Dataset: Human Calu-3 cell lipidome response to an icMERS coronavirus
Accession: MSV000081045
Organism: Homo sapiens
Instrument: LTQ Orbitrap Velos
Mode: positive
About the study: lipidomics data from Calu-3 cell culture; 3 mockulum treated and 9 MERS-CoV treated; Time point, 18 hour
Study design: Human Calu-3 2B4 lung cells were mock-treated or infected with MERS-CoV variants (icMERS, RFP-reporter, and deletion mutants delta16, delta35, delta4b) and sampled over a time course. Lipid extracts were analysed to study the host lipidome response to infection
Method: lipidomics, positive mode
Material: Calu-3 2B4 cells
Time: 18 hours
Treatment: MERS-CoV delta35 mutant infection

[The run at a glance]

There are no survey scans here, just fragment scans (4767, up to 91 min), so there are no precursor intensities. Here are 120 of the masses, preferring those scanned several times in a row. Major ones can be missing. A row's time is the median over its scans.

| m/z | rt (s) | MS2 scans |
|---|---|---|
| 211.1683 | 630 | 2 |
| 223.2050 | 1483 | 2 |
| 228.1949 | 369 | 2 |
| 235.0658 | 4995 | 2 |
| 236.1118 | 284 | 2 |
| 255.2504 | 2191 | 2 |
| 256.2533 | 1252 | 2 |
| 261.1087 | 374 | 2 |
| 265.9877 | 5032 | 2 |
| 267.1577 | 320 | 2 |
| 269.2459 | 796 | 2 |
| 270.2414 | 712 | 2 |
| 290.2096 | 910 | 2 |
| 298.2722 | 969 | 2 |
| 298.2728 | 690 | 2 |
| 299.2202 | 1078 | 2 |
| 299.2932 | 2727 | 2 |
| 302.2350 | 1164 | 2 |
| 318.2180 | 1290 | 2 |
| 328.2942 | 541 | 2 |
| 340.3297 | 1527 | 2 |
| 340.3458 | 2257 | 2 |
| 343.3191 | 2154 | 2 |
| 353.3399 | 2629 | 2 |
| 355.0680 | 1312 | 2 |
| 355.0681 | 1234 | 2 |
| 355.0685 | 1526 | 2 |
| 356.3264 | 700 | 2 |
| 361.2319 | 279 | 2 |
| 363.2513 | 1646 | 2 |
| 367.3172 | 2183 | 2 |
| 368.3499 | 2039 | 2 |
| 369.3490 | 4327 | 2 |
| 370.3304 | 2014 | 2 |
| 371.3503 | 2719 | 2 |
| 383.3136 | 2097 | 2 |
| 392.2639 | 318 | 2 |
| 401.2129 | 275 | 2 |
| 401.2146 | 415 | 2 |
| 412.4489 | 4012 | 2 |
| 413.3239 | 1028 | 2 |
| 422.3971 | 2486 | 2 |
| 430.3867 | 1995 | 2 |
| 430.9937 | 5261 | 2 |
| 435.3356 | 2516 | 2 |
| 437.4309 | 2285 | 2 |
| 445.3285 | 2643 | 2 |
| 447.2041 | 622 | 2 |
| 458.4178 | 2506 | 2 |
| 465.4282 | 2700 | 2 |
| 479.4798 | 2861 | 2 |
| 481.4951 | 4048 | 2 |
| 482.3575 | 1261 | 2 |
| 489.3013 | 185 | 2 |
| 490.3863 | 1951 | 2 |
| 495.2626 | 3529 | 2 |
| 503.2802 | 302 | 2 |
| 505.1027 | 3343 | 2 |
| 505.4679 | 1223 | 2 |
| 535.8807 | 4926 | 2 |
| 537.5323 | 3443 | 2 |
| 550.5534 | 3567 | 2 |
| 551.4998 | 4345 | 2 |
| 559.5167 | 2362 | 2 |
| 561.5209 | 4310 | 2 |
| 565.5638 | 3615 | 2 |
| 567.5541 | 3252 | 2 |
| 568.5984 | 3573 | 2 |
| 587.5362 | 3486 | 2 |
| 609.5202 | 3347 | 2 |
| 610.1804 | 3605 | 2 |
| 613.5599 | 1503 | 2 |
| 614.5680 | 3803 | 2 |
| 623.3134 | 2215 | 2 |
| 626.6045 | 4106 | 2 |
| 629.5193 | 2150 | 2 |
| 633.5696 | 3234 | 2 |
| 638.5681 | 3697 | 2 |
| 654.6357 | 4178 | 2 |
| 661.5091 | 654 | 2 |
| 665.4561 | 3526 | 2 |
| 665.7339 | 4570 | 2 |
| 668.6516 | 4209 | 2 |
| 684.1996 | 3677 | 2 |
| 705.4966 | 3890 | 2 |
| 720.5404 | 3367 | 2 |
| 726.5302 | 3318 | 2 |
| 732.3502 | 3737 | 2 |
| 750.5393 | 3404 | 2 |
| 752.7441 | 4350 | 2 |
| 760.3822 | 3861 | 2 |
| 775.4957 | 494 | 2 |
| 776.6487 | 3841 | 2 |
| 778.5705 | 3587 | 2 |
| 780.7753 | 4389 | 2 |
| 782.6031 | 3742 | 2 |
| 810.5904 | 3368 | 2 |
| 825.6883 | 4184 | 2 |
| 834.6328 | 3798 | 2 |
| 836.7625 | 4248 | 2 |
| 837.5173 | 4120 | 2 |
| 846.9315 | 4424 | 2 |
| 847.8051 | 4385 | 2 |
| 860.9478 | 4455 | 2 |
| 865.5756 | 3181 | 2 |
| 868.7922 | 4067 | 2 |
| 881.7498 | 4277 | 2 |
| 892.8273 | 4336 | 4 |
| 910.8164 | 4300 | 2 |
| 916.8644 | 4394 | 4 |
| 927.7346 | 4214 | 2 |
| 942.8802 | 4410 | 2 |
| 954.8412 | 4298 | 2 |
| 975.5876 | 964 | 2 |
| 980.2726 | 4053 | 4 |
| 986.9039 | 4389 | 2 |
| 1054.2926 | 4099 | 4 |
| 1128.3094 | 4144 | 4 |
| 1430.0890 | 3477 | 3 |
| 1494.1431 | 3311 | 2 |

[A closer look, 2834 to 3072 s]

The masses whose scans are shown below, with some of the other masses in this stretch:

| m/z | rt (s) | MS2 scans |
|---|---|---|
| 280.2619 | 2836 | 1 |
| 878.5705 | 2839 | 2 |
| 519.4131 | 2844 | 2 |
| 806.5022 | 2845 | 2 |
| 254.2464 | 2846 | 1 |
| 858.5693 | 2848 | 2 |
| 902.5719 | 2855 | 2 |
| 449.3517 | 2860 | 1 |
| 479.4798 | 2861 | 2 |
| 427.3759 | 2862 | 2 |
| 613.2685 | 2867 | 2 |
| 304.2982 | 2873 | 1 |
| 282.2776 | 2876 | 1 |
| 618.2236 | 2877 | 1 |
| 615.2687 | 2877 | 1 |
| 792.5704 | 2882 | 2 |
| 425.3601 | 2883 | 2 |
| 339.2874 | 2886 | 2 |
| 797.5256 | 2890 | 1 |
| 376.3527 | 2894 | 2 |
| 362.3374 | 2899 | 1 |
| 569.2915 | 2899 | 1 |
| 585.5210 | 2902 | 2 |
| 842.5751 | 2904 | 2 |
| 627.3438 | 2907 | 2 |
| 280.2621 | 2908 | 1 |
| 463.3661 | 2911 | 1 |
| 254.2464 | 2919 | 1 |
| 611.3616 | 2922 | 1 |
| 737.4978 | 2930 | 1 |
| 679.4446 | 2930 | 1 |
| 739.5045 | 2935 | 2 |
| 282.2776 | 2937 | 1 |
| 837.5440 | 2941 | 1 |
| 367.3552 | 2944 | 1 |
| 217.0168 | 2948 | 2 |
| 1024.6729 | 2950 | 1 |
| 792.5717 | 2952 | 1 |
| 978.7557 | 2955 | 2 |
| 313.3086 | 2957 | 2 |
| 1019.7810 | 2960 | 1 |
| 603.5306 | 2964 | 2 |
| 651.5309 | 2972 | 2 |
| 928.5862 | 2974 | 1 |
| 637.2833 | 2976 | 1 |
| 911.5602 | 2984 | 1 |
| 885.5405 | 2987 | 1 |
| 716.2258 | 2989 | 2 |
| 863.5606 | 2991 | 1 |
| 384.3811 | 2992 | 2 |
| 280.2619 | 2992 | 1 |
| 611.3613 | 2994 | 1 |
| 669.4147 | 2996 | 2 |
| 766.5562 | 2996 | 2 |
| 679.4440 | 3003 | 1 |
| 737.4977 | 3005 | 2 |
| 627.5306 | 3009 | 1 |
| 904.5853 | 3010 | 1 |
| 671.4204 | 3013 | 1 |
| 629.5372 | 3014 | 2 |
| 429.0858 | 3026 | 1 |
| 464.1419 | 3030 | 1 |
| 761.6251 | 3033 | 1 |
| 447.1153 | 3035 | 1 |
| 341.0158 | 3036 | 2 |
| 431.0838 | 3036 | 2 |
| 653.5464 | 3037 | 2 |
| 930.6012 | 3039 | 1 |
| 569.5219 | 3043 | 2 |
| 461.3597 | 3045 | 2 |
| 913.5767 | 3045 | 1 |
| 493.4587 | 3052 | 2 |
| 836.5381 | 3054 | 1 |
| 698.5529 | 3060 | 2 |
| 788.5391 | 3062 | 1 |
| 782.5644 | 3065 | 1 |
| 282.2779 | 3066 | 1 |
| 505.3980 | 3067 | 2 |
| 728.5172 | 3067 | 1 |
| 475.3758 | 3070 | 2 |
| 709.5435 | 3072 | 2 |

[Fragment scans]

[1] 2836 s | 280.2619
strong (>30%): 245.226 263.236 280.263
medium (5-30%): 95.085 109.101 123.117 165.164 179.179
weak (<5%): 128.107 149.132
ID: The ion is C18H34NO+. Estimated probability 1.00.

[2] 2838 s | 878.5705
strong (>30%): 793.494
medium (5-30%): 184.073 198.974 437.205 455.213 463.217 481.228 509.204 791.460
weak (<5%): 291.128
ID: Best ion formula, uncertain: C45H85NO13P+. Another ion of the same compound would help confirm this.

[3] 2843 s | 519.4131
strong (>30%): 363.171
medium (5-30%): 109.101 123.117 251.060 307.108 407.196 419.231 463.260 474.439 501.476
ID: Best ion formula, uncertain: C31H55N2O4+. This scan alone may not settle the call. Much of the strong signal is not assigned to this ion.

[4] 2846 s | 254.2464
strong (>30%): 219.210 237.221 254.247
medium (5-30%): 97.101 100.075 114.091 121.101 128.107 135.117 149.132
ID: Likely formula C16H31NO ([M+H]+, ion C16H32NO+). Estimated probability 0.91. Likely class: Fatty Acyls.

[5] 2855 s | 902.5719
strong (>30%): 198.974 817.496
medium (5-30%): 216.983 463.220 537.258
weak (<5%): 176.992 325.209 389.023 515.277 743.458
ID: Best ion formula, uncertain: C47H85NO13P+. This scan alone may not settle the call. Estimated probability 0.71.

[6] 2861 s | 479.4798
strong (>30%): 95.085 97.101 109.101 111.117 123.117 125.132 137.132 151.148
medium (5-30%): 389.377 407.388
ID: By mass alone: 151.148 C11H19+, 123.117 C9H15+, 111.117 C8H15+, 109.101 C8H13+, 97.101 C7H13+. Ranked ion formulas (unconfirmed): C32H63O2+, score 0.83.

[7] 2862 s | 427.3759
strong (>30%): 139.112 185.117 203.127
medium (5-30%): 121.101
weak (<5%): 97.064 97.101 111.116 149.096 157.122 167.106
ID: Likely formula C26H50O4 ([M+H]+, ion C26H51O4+). Estimated probability 1.00. Likely class: Fatty Acyls.
Possible structures for C26H50O4 [M+H]+ (probability): 0.22 bis (2ethylhexyl) sebacate, CCCCC(CC)COC(=O)CCCCCCCCC(=O)OCC(CC)CCCC; 0.09 Dioctyl sebacate, CCCCCCCCOC(=O)CCCCCCCCC(=O)OCCCCCCCC; 0.69 none of these

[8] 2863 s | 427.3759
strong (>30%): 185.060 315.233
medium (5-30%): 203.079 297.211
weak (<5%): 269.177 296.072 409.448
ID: The ion is C26H51O4+. This scan alone may not settle the call. Much of the strong signal is not assigned to this ion.

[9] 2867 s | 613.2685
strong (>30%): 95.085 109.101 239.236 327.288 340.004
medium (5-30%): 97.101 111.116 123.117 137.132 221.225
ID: By mass alone: 137.132 C10H17+, 123.117 C9H15+, 109.101 C8H13+, 97.101 C7H13+, 95.085 C7H11+. Ranked ion formulas (unconfirmed): C27H41N4O12+, score 0.08.

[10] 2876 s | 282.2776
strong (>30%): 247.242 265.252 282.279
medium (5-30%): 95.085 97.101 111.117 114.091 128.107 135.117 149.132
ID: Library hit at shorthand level: FA 18:1 amide | C18H35NO | [M+H]+. Belongs to fatty acid amide.

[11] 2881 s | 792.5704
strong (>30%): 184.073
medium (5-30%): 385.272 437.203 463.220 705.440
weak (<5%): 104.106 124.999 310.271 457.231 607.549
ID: Best ion formula, uncertain: C42H83NO10P+. This scan alone may not settle the call. Estimated probability 0.86.

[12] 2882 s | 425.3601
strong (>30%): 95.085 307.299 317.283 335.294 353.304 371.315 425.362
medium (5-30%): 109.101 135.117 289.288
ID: The ion is C26H49O4+. Estimated probability 0.93.

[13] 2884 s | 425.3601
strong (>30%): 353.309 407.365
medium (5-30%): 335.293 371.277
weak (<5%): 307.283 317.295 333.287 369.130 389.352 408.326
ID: The ion is C26H49O4+. This scan alone may not settle the call.

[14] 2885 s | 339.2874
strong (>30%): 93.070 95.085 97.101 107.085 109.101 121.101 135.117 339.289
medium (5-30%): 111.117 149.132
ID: The ion is C21H39O3+. Estimated probability 1.00.

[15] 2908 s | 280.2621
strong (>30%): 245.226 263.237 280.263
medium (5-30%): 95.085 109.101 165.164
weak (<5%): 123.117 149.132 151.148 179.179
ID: The ion is C18H34NO+. Estimated probability 1.00.

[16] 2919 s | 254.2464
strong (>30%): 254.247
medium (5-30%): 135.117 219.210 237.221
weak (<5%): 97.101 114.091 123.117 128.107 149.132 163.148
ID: Mass differences fit NH3 to 237.221, H2O + NH3 to 219.210. Tentatively the lipid FA 16:1 amide (C16H31NO, [M+H]+). Estimated probability 0.57.

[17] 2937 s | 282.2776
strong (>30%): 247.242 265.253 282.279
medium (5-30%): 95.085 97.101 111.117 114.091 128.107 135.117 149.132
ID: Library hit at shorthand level: FA 18:1 amide | C18H35NO | [M+H]+.

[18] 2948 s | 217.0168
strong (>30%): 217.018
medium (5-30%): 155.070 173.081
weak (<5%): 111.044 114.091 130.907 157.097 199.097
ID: Not annotated.

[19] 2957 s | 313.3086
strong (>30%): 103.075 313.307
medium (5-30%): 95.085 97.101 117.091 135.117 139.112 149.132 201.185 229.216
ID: Likely formula C20H40O2 ([M+H]+, ion C20H41O2+). Estimated probability 0.99. Likely class: Fatty Acyls.
Possible structures for C20H40O2 [M+H]+ (probability): 0.27 Methyl nonadecanoate, CCCCCCCCCCCCCCCCCCC(=O)OC; 0.73 none of these

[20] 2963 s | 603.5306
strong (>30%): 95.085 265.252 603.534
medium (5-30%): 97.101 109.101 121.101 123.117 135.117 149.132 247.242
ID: Likely formula C39H72O5 ([M+H-H2O]+, ion C39H71O4+). Estimated probability 0.96.

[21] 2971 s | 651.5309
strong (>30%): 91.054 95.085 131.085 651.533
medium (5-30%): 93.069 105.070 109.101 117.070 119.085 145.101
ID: Likely formula C43H72O5 ([M+H-H2O]+, ion C43H71O4+). Estimated probability 0.95. Likely class: Glycerolipids.

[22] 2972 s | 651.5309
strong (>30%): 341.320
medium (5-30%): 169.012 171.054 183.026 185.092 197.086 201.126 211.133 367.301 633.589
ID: Best ion formula, uncertain: C43H71O4+. Estimated probability 0.68.

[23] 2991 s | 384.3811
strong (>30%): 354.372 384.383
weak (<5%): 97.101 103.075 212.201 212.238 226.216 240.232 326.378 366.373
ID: Likely formula C24H49NO2 ([M+H]+, ion C24H50NO2+). Estimated probability 0.92.

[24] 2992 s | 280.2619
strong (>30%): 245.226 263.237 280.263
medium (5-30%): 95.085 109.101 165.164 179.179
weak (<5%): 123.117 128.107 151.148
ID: The ion is C18H34NO+. Estimated probability 1.00. Likely class: Fatty Acyls.

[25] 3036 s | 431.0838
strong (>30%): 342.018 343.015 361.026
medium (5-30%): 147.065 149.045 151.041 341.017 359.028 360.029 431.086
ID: Reads as metal adduct ion. Estimated probability 0.54.

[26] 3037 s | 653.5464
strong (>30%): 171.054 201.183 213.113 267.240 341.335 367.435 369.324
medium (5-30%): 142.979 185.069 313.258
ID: The ion is C43H73O4+. This scan alone may not settle the call. Much of the strong signal is not assigned to this ion.

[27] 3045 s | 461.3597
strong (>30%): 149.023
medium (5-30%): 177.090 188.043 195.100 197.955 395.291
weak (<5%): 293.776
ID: Best ion formula, uncertain: C29H49O4+. Estimated probability 0.88.

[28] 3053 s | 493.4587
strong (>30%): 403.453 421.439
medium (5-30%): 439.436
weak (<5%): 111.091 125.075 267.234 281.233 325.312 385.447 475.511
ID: Best ion formula, uncertain: C32H61O3+. Another ion of the same compound would help confirm this. Estimated probability 0.62.

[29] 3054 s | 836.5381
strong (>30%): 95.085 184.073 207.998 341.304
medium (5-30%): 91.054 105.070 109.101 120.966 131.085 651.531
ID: [M+H]+ of PS 40:6, C46H78NO10P. Estimated probability 0.95.

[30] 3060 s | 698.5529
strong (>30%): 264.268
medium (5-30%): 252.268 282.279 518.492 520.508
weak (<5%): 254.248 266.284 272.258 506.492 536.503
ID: Level 3: HexCer 18:1;O2/16:1 | C40H75NO8 | [M+H]+. Double-bond positions are not determined.

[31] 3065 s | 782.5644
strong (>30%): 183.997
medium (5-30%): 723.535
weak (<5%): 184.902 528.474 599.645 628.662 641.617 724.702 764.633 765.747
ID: Best ion formula, uncertain: C44H81NO8P+. Much of the strong signal is not assigned to this ion.

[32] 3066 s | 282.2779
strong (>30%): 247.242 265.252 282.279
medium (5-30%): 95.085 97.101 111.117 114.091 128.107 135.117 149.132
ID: Lipid FA 18:1 amide (C18H35NO, [M+H]+), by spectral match.

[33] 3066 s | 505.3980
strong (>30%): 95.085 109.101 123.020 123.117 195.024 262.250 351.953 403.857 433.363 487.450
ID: Best ion formula, uncertain: C30H53N2O4+. This scan alone may not settle the call.

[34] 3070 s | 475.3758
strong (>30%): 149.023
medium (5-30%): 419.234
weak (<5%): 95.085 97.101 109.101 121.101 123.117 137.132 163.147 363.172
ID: Likely formula C30H50O4 ([M+H]+, ion C30H51O4+). Estimated probability 0.94. Likely class: Benzene and substituted derivatives.

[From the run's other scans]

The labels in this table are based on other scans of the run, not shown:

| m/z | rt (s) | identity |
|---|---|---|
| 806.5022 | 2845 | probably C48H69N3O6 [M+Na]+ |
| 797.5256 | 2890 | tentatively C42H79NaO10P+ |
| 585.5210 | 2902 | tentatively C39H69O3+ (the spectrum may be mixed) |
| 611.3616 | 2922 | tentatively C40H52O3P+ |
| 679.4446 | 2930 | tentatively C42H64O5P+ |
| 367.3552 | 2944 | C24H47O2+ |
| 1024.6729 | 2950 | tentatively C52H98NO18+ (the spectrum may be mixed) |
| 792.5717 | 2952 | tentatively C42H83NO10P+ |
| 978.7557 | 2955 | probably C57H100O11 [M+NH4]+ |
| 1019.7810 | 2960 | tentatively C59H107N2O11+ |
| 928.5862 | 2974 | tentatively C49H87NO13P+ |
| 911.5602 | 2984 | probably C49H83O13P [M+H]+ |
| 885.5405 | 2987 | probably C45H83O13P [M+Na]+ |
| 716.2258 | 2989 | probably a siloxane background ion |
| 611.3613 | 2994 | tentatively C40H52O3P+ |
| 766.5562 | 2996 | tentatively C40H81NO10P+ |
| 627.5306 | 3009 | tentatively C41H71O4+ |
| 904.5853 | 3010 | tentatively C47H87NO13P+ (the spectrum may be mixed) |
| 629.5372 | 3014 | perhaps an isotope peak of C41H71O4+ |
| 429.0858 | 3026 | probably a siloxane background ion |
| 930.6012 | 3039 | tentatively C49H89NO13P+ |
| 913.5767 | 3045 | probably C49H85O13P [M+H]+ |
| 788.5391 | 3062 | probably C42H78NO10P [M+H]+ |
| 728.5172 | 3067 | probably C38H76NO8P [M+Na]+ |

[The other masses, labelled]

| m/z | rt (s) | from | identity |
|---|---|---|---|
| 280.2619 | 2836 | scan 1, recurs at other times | C18H34NO+ (perhaps background, or a peak's tail) |
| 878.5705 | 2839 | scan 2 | tentatively C45H85NO13P+ |
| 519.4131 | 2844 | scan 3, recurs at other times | tentatively C31H55N2O4+ (the spectrum may be mixed) (perhaps background, or a peak's tail) |
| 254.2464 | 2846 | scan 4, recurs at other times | probably C16H31NO [M+H]+ (perhaps background, or a peak's tail) |
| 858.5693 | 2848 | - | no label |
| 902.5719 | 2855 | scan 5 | tentatively C47H85NO13P+ |
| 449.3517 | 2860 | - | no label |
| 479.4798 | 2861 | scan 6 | no label |
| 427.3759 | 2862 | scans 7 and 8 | probably C26H50O4 [M+H]+ |
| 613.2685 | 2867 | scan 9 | no label |
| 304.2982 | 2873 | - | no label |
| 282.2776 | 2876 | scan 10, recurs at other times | putatively FA 18:1 amide, C18H35NO [M+H]+, usually a lab contaminant (perhaps background, or a peak's tail) |
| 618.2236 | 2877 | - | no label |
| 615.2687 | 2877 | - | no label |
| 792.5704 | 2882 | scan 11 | tentatively C42H83NO10P+ |
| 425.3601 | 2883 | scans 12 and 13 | C26H49O4+ |
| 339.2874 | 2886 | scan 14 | C21H39O3+ |
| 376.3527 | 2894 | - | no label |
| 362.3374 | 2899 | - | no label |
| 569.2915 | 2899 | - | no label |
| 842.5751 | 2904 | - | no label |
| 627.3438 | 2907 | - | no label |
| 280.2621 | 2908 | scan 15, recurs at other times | C18H34NO+ (perhaps background, or a peak's tail) |
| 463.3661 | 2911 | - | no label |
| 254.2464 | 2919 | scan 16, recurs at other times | tentatively FA 16:1 amide, C16H31NO [M+H]+ (perhaps background, or a peak's tail) |
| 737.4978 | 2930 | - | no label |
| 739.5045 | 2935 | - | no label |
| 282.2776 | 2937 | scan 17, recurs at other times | putatively FA 18:1 amide, C18H35NO [M+H]+, usually a lab contaminant (perhaps background, or a peak's tail) |
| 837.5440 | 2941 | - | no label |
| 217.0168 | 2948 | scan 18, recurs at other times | no label (perhaps background, or a peak's tail) |
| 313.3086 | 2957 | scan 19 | probably C20H40O2 [M+H]+ |
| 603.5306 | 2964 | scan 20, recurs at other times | probably C39H72O5 [M+H-H2O]+ (perhaps background, or a peak's tail) |
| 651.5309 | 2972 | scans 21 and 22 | probably C43H72O5 [M+H-H2O]+ |
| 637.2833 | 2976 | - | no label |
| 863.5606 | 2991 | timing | probably [M+H]+ of the molecule that gives 885.5405 (C45H83O13P) |
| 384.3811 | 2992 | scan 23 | probably C24H49NO2 [M+H]+ |
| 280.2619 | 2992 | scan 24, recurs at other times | C18H34NO+ (perhaps background, or a peak's tail) |
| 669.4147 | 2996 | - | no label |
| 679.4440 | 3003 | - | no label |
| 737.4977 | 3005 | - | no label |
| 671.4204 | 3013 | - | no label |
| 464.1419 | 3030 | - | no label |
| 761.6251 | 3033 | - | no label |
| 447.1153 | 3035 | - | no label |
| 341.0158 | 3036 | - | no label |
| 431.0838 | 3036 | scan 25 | probably a metal adduct ion |
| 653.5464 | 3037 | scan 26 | probably C43H73O4+ (the spectrum may be mixed) |
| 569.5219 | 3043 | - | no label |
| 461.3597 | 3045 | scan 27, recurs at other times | tentatively C29H49O4+ (perhaps background, or a peak's tail) |
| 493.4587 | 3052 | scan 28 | tentatively C32H61O3+ |
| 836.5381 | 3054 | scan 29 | PS 40:6, C46H78NO10P [M+H]+ |
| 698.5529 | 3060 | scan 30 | HexCer 18:1;O2/16:1, C40H75NO8 [M+H]+ |
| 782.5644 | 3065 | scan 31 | tentatively C44H81NO8P+ (the spectrum may be mixed) |
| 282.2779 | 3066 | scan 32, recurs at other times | putatively FA 18:1 amide, C18H35NO [M+H]+, usually a lab contaminant (perhaps background, or a peak's tail) |
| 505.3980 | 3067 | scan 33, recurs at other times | tentatively C30H53N2O4+ (perhaps background, or a peak's tail) |
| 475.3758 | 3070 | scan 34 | probably C30H50O4 [M+H]+ |
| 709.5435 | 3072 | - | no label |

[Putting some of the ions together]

- At 2987 s, 2 masses probably come from one molecule, C45H83O13P: 885.5405 [M+Na]+ and 863.5606 [M+H]+.